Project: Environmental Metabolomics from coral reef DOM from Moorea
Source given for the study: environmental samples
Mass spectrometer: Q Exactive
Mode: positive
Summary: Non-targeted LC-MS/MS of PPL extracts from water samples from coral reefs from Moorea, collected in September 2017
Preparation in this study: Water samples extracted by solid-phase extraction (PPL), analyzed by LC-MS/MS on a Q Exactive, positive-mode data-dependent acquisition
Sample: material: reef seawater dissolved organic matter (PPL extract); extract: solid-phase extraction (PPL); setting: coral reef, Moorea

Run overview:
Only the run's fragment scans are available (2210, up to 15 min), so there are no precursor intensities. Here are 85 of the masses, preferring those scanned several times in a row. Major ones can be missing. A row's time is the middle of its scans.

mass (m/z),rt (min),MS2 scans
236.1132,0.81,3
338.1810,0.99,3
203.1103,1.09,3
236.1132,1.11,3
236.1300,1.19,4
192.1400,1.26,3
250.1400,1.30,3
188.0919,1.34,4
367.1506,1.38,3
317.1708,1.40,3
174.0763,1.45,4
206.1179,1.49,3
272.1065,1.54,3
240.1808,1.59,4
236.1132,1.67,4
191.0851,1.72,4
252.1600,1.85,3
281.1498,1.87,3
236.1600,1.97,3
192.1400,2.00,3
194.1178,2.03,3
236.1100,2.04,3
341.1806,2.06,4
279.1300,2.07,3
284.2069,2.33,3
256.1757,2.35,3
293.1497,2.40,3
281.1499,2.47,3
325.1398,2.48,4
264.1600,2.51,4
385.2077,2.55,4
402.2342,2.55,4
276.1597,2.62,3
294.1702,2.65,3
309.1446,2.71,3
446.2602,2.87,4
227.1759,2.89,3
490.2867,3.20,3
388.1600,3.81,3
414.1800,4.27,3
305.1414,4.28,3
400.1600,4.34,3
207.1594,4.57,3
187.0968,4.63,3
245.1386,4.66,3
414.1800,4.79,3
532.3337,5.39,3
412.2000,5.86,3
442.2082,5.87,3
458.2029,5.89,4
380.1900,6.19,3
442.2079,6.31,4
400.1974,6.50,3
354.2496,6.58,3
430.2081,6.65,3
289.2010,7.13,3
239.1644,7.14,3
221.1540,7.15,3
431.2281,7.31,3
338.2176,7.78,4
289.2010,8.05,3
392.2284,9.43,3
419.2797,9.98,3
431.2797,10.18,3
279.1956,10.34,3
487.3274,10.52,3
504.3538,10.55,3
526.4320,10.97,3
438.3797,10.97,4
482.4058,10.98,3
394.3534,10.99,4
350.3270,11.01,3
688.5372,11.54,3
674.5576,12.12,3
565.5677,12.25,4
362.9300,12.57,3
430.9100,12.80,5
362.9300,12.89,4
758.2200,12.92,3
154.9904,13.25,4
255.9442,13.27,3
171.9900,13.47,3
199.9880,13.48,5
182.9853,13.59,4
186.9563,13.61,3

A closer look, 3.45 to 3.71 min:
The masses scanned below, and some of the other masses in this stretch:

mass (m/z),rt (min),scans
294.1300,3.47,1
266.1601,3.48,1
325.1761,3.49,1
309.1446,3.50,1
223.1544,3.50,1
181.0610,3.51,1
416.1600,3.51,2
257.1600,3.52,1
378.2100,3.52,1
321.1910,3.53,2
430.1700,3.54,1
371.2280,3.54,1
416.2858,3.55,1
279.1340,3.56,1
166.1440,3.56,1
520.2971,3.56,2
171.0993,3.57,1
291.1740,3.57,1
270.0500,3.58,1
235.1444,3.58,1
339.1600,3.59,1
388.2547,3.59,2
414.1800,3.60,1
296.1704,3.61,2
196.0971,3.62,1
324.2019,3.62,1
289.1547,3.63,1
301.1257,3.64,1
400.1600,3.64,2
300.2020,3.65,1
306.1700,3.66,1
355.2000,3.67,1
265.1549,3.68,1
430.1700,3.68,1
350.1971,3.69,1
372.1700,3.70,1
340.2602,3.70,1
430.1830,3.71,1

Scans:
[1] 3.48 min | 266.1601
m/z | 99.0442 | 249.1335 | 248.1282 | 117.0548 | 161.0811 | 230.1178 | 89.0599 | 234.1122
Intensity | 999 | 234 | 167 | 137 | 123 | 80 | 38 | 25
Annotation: Ion formula C11H24NO6+; adduct and structure open.
Fragment ions: 99.0442: C5H7O2+ | 117.0548: C5H9O3+ | 161.0811: C7H13O4+ | 249.1335: C11H21O6+

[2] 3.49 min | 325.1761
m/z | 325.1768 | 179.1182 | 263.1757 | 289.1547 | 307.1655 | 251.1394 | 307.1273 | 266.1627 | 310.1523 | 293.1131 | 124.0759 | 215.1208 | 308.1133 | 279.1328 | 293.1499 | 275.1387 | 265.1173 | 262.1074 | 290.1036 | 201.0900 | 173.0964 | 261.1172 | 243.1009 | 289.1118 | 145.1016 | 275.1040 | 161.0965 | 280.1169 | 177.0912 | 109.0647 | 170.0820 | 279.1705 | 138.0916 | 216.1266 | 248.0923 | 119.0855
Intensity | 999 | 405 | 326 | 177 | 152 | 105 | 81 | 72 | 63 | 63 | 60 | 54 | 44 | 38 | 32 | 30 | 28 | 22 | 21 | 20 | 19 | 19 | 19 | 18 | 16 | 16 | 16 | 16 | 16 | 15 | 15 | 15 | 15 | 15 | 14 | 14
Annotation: Ion formula C16H25N2O5+; adduct and structure open.
Fragment ions: 124.0759: C7H10NO+ | 145.1016: C11H13+ | 161.0965: C11H13O+ | 173.0964: C12H13O+ | 179.1182: C10H15N2O+ | 251.1394: C13H19N2O3+ | 262.1074: C14H16NO4+ | 263.1757: C15H23N2O2+ | 266.1627: C14H22N2O3+• | 275.1387: C15H19N2O3+ | 289.1547: C16H21N2O3+ | 293.1499: C15H21N2O4+ | 307.1655: C16H23N2O4+ | 310.1523: C15H22N2O5+• | 325.1768: precursor

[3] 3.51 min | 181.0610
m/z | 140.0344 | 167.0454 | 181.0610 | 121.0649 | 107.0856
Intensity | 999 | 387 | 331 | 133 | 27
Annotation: Ion formula C8H9N2O3+; adduct and structure open.
Fragment ions: 140.0344: C6H6NO3+ | 167.0454: C7H7N2O3+ | 181.0610: precursor

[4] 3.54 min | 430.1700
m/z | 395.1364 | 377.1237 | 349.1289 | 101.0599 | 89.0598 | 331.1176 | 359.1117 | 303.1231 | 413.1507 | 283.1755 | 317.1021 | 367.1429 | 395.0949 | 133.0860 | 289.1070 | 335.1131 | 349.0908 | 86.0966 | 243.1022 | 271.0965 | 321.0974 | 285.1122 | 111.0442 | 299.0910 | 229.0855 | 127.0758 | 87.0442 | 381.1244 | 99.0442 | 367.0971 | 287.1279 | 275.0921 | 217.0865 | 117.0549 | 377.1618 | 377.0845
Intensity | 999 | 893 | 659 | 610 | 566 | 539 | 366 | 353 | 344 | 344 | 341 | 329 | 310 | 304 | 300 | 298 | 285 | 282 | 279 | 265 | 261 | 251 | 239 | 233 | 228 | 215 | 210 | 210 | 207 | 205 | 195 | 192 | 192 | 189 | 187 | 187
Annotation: Ion formula C19H28NO10+; adduct and structure open.
Fragment ions: 87.0442: C4H7O2+ | 89.0598: C4H9O2+ | 99.0442: C5H7O2+ | 101.0599: C5H9O2+ | 111.0442: C6H7O2+ | 117.0549: C5H9O3+ | 127.0758: C7H11O2+ | 133.0860: C6H13O3+ | 217.0865: C13H13O3+ | 229.0855: C14H13O3+ | 271.0965: C16H15O4+ | 285.1122: C17H17O4+ | 287.1279: C17H19O4+ | 289.1070: C16H17O5+ | 299.0910: C17H15O5+ | 303.1231: C17H19O5+ | 317.1021: C17H17O6+ | 321.0974: C16H17O7+ | 331.1176: C18H19O6+ | 335.1131: C17H19O7+ | 349.1289: C18H21O7+ | 377.1237: C19H21O8+

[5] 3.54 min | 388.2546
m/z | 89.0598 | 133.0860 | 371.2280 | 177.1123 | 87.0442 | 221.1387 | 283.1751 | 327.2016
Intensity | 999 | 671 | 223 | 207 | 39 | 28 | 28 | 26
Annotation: [M+NH4]+ of C16H34O9: Octaethylene glycol, OCCOCCOCCOCCOCCOCCOCCOCCO.
Fragment ions: 89.0598: C4H9O2+ (*CCOCCO) | 133.0860: C6H13O3+ (*CCOCCOCCO) | 177.1123: C8H17O4+ (*CCOCCOCCOCCO) | 371.2280: C16H35O9+
Ranked candidates for C16H34O9 [M+NH4]+: Octaethylene glycol, OCCOCCOCCOCCOCCOCCOCCOCCO (0.91) | none of these (0.09)

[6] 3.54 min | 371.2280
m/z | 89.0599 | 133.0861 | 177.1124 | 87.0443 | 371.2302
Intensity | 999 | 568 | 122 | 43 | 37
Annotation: Appears at about the same time as scan 5, and the two masses fit one molecule, C16H34O9, as [M+NH4]+ there and [M+H]+ here. The ion is then C16H35O9+.
Fragment ions: 87.0443: C4H7O2+ | 89.0599: C4H9O2+ | 133.0861: C6H13O3+ | 177.1124: C8H17O4+ | 371.2302: precursor

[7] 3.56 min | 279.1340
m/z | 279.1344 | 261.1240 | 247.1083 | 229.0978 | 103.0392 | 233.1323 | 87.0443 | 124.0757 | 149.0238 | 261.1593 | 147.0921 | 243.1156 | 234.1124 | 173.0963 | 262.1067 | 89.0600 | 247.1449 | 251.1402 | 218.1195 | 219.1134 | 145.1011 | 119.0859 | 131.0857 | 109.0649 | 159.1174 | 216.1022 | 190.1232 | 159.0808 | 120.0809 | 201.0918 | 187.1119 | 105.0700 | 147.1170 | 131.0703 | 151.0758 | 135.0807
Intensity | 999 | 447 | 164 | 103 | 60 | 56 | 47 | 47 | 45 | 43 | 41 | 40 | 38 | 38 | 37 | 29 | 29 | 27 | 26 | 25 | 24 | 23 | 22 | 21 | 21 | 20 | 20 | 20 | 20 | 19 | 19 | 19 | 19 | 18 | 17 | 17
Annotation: Ion formula C14H19N2O4+; adduct and structure open.
Fragment ions: 87.0443: C4H7O2+ | 103.0392: C4H7O3+ | 105.0700: C8H9+ | 109.0649: C7H9O+ | 119.0859: C9H11+ | 120.0809: C8H10N+ | 124.0757: C7H10NO+ | 131.0857: C10H11+ | 145.1011: C11H13+ | 147.0921: C9H11N2+ | 147.1170: C11H15+ | 149.0238: C8H5O3+ | 159.0808: C11H11O+ | 159.1174: C12H15+ | 173.0963: C12H13O+ | 187.1119: C13H15O+ | 190.1232: C12H16NO+ | 201.0918: C13H13O2+ | 216.1022: C13H14NO2+ | 219.1134: C12H15N2O2+ | 229.0978: C13H13N2O2+ | 234.1124: C13H16NO3+ | 247.1083: C13H15N2O3+ | 251.1402: C13H19N2O3+ | 261.1240: C14H17N2O3+ | 279.1344: precursor

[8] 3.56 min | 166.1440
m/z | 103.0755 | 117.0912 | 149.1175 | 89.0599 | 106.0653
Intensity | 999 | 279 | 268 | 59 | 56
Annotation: Ion C7H20NO3+, likely [M+NH4]+ of C7H16O3; structure open.
Fragment ions: 89.0599: C4H9O2+ | 103.0755: C5H11O2+ | 117.0912: C6H13O2+ | 149.1175: C7H17O3+
Ranked candidates for C7H16O3 [M+NH4]+: 1-ethoxy-2-(2-methoxyethoxy)ethane, CCOCCOCCOC (0.07) | 1-ethoxy-2,3-dimethoxypropane, CCOCC(COC)OC (0.03) | none of these (0.90)

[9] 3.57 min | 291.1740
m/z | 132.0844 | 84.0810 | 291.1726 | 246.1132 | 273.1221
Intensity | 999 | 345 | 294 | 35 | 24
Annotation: Ion C13H27N2O3S+, likely [M+H]+ of C13H26N2O3S; structure open. Class: Carboxylic acids and derivatives.
Fragment ions: 84.0810: C5H10N+ | 132.0844: C6H14NS+ | 291.1726: precursor

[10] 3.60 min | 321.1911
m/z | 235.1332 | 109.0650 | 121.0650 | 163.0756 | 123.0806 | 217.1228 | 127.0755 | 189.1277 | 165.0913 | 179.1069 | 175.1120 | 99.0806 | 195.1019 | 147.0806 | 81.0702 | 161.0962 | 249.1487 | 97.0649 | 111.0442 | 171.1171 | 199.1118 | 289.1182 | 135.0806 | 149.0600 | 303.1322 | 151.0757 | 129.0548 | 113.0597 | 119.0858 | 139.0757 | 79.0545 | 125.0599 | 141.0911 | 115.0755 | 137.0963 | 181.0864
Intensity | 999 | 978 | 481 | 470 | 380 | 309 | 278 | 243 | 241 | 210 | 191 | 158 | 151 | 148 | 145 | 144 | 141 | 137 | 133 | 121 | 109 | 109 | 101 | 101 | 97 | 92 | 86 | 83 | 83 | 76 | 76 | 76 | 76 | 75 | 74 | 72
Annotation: Tentative formulas, best first: C15H29O7+ 0.79. Top candidate: [M+H]+ of C15H28O7. Under C15H29O7+: assigned ions: 249.1487 C15H21O3+, 235.1332 C14H19O3+, 217.1228 C14H17O2+, 189.1277 C13H17O+, 175.1120 C12H15O+, 171.1171 C13H15+, 165.0913 C10H13O2+, 163.0756 C10H11O2+, 161.0962 C11H13O+, 151.0757 C9H11O2+, 149.0600 C9H9O2+, 147.0806 C10H11O+, 141.0911 C8H13O2+, 139.0757 C8H11O2+, 137.0963 C9H13O+, 135.0806 C9H11O+, 129.0548 C6H9O3+, 127.0755 C7H11O2+, 125.0599 C7H9O2+, 123.0806 C8H11O+, 121.0650 C8H9O+, 119.0858 C9H11+, 115.0755 C6H11O2+, 113.0597 C6H9O2+, 111.0442 C6H7O2+, 109.0650 C7H9O+, 99.0806 C6H11O+, 97.0649 C6H9O+, 81.0702 C6H9+, 79.0545 C6H7+. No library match.

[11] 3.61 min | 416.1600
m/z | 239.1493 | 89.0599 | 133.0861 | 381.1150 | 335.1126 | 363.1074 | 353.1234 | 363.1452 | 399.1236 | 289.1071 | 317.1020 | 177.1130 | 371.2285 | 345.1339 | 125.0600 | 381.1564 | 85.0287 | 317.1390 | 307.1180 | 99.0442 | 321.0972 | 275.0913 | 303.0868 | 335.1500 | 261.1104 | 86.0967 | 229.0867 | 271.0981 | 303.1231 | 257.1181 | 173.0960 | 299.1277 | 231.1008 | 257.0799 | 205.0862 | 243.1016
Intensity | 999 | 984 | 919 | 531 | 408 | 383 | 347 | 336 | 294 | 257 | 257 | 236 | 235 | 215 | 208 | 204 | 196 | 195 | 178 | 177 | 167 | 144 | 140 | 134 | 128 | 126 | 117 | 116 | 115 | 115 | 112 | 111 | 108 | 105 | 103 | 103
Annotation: Low-mass fragments fit 133.0861 C6H13O3+, 125.0600 C7H9O2+, 99.0442 C5H7O2+, 89.0599 C4H9O2+, 86.0967 C5H12N+, 85.0287 C4H5O2+. Possible markers: 133.0861 (polyethylene glycol unit), 89.0599 (polyethylene glycol unit). No confident formula. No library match.

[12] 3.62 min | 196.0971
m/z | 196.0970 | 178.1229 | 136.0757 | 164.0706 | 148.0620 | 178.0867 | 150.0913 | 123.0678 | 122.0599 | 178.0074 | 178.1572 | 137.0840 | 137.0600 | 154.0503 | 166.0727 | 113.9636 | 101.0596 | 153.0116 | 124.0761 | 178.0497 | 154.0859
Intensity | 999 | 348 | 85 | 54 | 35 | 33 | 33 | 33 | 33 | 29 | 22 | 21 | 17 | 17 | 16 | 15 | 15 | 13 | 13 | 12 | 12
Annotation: Ion formula C10H14NO3+; adduct and structure open.

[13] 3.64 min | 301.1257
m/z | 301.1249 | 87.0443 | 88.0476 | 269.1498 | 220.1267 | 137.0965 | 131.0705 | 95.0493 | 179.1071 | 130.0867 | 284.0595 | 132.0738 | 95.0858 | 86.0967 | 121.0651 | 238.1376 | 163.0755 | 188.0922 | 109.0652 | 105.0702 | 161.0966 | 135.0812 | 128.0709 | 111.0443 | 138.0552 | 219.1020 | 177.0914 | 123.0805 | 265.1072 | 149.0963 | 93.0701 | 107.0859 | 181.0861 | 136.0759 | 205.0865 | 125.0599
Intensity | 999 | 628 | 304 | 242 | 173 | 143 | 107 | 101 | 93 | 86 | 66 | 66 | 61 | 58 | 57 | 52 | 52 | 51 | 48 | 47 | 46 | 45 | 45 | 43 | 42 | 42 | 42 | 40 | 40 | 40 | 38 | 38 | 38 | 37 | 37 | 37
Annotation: Best ion formula, uncertain: C12H22NaO7+. Another ion of the same compound would help confirm this.
Fragment ions: 87.0443: C4H7O2+ | 93.0701: C7H9+ | 95.0493: C6H7O+ | 95.0858: C7H11+ | 105.0702: C8H9+ | 107.0859: C8H11+ | 109.0652: C7H9O+ | 111.0443: C6H7O2+ | 121.0651: C8H9O+ | 123.0805: C8H11O+ | 125.0599: C7H9O2+ | 131.0705: C6H11O3+ | 135.0812: C9H11O+ | 137.0965: C9H13O+ | 149.0963: C10H13O+ | 161.0966: C11H13O+ | 163.0755: C10H11O2+ | 177.0914: C11H13O2+ | 179.1071: C11H15O2+ | 181.0861: C10H13O3+ | 205.0865: C12H13O3+ | 301.1249: precursor

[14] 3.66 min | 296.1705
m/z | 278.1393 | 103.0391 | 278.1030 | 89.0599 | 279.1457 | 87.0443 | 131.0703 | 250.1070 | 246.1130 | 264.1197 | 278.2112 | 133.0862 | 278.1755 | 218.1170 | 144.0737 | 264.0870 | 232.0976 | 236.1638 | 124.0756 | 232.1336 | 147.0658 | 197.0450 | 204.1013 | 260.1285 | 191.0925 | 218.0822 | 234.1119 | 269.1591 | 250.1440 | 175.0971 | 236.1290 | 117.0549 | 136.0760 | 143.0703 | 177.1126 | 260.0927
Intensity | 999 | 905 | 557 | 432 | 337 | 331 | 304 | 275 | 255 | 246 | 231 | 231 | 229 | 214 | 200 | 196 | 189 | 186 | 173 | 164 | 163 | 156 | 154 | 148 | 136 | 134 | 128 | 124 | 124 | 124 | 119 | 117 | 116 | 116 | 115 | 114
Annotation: Best ion formula, uncertain: C12H26NO7+.

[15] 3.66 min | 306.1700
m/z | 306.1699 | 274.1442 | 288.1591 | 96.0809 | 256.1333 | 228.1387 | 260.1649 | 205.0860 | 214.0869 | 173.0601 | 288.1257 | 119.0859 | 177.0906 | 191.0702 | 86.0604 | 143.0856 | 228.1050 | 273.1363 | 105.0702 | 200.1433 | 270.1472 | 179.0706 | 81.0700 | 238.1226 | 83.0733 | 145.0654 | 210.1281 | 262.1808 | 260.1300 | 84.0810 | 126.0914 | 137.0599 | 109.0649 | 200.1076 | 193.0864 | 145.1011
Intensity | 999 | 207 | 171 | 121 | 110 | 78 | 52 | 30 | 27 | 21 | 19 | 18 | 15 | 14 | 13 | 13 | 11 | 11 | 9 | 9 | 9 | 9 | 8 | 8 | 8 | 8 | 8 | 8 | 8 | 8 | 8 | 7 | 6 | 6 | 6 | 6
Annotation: Ion formula C17H24NO4+; adduct and structure open.
Fragment ions: 81.0700: C6H9+ | 86.0604: C4H8NO+ | 96.0809: C6H10N+ | 105.0702: C8H9+ | 119.0859: C9H11+ | 143.0856: C11H11+ | 173.0601: C11H9O2+ | 177.0906: C11H13O2+ | 179.0706: C10H11O3+ | 191.0702: C11H11O3+ | 200.1433: C14H18N+ | 205.0860: C12H13O3+ | 228.1387: C15H18NO+ | 256.1333: C16H18NO2+ | 260.1649: C16H22NO2+ | 274.1442: C16H20NO3+ | 288.1591: C17H22NO3+ | 306.1699: precursor

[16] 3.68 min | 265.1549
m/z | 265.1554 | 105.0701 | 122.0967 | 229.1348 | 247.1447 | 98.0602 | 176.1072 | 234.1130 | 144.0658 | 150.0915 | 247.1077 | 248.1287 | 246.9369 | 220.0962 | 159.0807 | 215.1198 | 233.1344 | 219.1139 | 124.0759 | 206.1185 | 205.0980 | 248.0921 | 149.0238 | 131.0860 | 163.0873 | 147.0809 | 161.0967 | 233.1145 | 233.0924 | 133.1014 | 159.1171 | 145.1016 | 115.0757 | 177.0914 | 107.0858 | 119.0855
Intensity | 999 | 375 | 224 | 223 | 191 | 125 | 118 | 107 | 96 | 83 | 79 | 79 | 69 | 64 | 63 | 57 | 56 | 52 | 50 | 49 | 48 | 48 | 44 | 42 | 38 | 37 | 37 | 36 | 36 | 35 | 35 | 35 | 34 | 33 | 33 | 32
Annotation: Ion C14H21N2O3+, likely [M+H]+ of C14H20N2O3; structure open.
Fragment ions: 98.0602: C5H8NO+ | 105.0701: C8H9+ | 107.0858: C8H11+ | 115.0757: C6H11O2+ | 119.0855: C9H11+ | 122.0967: C8H12N+ | 124.0759: C7H10NO+ | 131.0860: C10H11+ | 133.1014: C10H13+ | 144.0658: C6H10NO3+ | 145.1016: C11H13+ | 147.0809: C10H11O+ | 149.0238: C8H5O3+ | 150.0915: C9H12NO+ | 159.0807: C11H11O+ | 159.1171: C12H15+ | 161.0967: C11H13O+ | 163.0873: C9H11N2O+ | 176.1072: C11H14NO+ | 177.0914: C11H13O2+ | 205.0980: C11H13N2O2+ | 206.1185: C12H16NO2+ | 219.1139: C12H15N2O2+ | 220.0962: C12H14NO3+ | 229.1348: C14H17N2O+ | 234.1130: C13H16NO3+ | 247.1447: C14H19N2O2+ | 248.1287: C14H18NO3+ | 265.1554: precursor
Ranked candidates for C14H20N2O3 [M+H]+: 2-(methylamino)-5-oxo-5-(2-phenylethylamino)pentanoic acid, CNC(CCC(=O)NCCc1ccccc1)C(=O)O (0.44) | none of these (0.56)

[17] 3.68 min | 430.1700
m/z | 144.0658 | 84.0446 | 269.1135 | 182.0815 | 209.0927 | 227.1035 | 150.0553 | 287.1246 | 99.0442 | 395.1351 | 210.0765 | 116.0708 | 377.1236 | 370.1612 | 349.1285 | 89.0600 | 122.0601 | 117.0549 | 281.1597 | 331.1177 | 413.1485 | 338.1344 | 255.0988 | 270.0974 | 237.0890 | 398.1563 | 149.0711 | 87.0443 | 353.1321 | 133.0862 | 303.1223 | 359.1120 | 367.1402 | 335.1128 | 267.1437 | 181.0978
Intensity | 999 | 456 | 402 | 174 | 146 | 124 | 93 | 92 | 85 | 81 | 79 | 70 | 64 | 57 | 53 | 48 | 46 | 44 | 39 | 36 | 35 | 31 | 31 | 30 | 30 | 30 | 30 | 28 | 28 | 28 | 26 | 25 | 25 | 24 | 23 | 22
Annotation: Best ion formula, uncertain: C19H28NO10+. A better scan would help confirm this.
Fragment ions: 89.0600: C4H9O2+ | 99.0442: C5H7O2+ | 117.0549: C5H9O3+ | 150.0553: C8H8NO2+ | 182.0815: C9H12NO3+ | 210.0765: C10H12NO4+ | 349.1285: C18H21O7+ | 377.1236: C19H21O8+ | 395.1351: C19H23O9+

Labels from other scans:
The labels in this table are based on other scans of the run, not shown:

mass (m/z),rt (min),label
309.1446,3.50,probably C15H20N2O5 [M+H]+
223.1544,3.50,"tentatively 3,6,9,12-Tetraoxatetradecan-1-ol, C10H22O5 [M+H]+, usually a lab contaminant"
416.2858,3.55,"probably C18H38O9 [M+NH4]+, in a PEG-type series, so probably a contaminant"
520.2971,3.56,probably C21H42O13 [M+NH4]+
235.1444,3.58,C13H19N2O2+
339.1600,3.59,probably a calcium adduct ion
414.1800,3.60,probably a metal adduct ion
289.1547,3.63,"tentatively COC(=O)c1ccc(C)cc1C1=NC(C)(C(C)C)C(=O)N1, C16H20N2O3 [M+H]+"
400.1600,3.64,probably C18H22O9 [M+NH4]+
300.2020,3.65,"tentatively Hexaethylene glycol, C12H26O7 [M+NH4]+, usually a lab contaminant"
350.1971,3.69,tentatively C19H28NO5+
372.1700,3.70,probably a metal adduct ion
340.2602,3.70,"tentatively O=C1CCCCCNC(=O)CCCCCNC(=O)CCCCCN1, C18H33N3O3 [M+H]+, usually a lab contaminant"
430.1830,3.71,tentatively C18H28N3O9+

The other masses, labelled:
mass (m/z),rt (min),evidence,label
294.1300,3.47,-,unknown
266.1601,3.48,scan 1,C11H24NO6+
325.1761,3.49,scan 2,C16H25N2O5+
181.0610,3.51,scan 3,C8H9N2O3+
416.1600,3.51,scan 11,unknown
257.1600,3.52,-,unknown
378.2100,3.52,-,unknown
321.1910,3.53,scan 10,unknown
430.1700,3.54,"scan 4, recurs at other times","C19H28NO10+ (perhaps background, or a peak's tail)"
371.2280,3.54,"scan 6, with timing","probably [M+H]+ of the molecule that gives 388.2547 (Octaethylene glycol), usually a lab contaminant"
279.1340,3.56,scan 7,C14H19N2O4+
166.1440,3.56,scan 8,probably C7H16O3 [M+NH4]+
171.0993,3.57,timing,probably [M+Na]+ of the molecule that gives 166.1440 (C7H16O3)
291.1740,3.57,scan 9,probably C13H26N2O3S [M+H]+
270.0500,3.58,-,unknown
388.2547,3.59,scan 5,"Octaethylene glycol, C16H34O9 [M+NH4]+, usually a lab contaminant"
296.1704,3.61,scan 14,tentatively C12H26NO7+
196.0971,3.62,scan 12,probably C10H14NO3+
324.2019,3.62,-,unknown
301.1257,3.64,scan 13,tentatively C12H22NaO7+
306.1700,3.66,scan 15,C17H24NO4+
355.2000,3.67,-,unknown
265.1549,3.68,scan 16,probably C14H20N2O3 [M+H]+
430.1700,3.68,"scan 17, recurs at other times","tentatively C19H28NO10+ (perhaps background, or a peak's tail)"

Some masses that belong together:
- At 3.56 min, 2 masses probably come from one molecule, C7H16O3: 166.1440 [M+NH4]+ and 171.0993 [M+Na]+.
- At 3.59 min, 2 masses probably come from one molecule, Octaethylene glycol (C16H34O9), usually a lab contaminant: 388.2547 [M+NH4]+ and 371.2280 [M+H]+.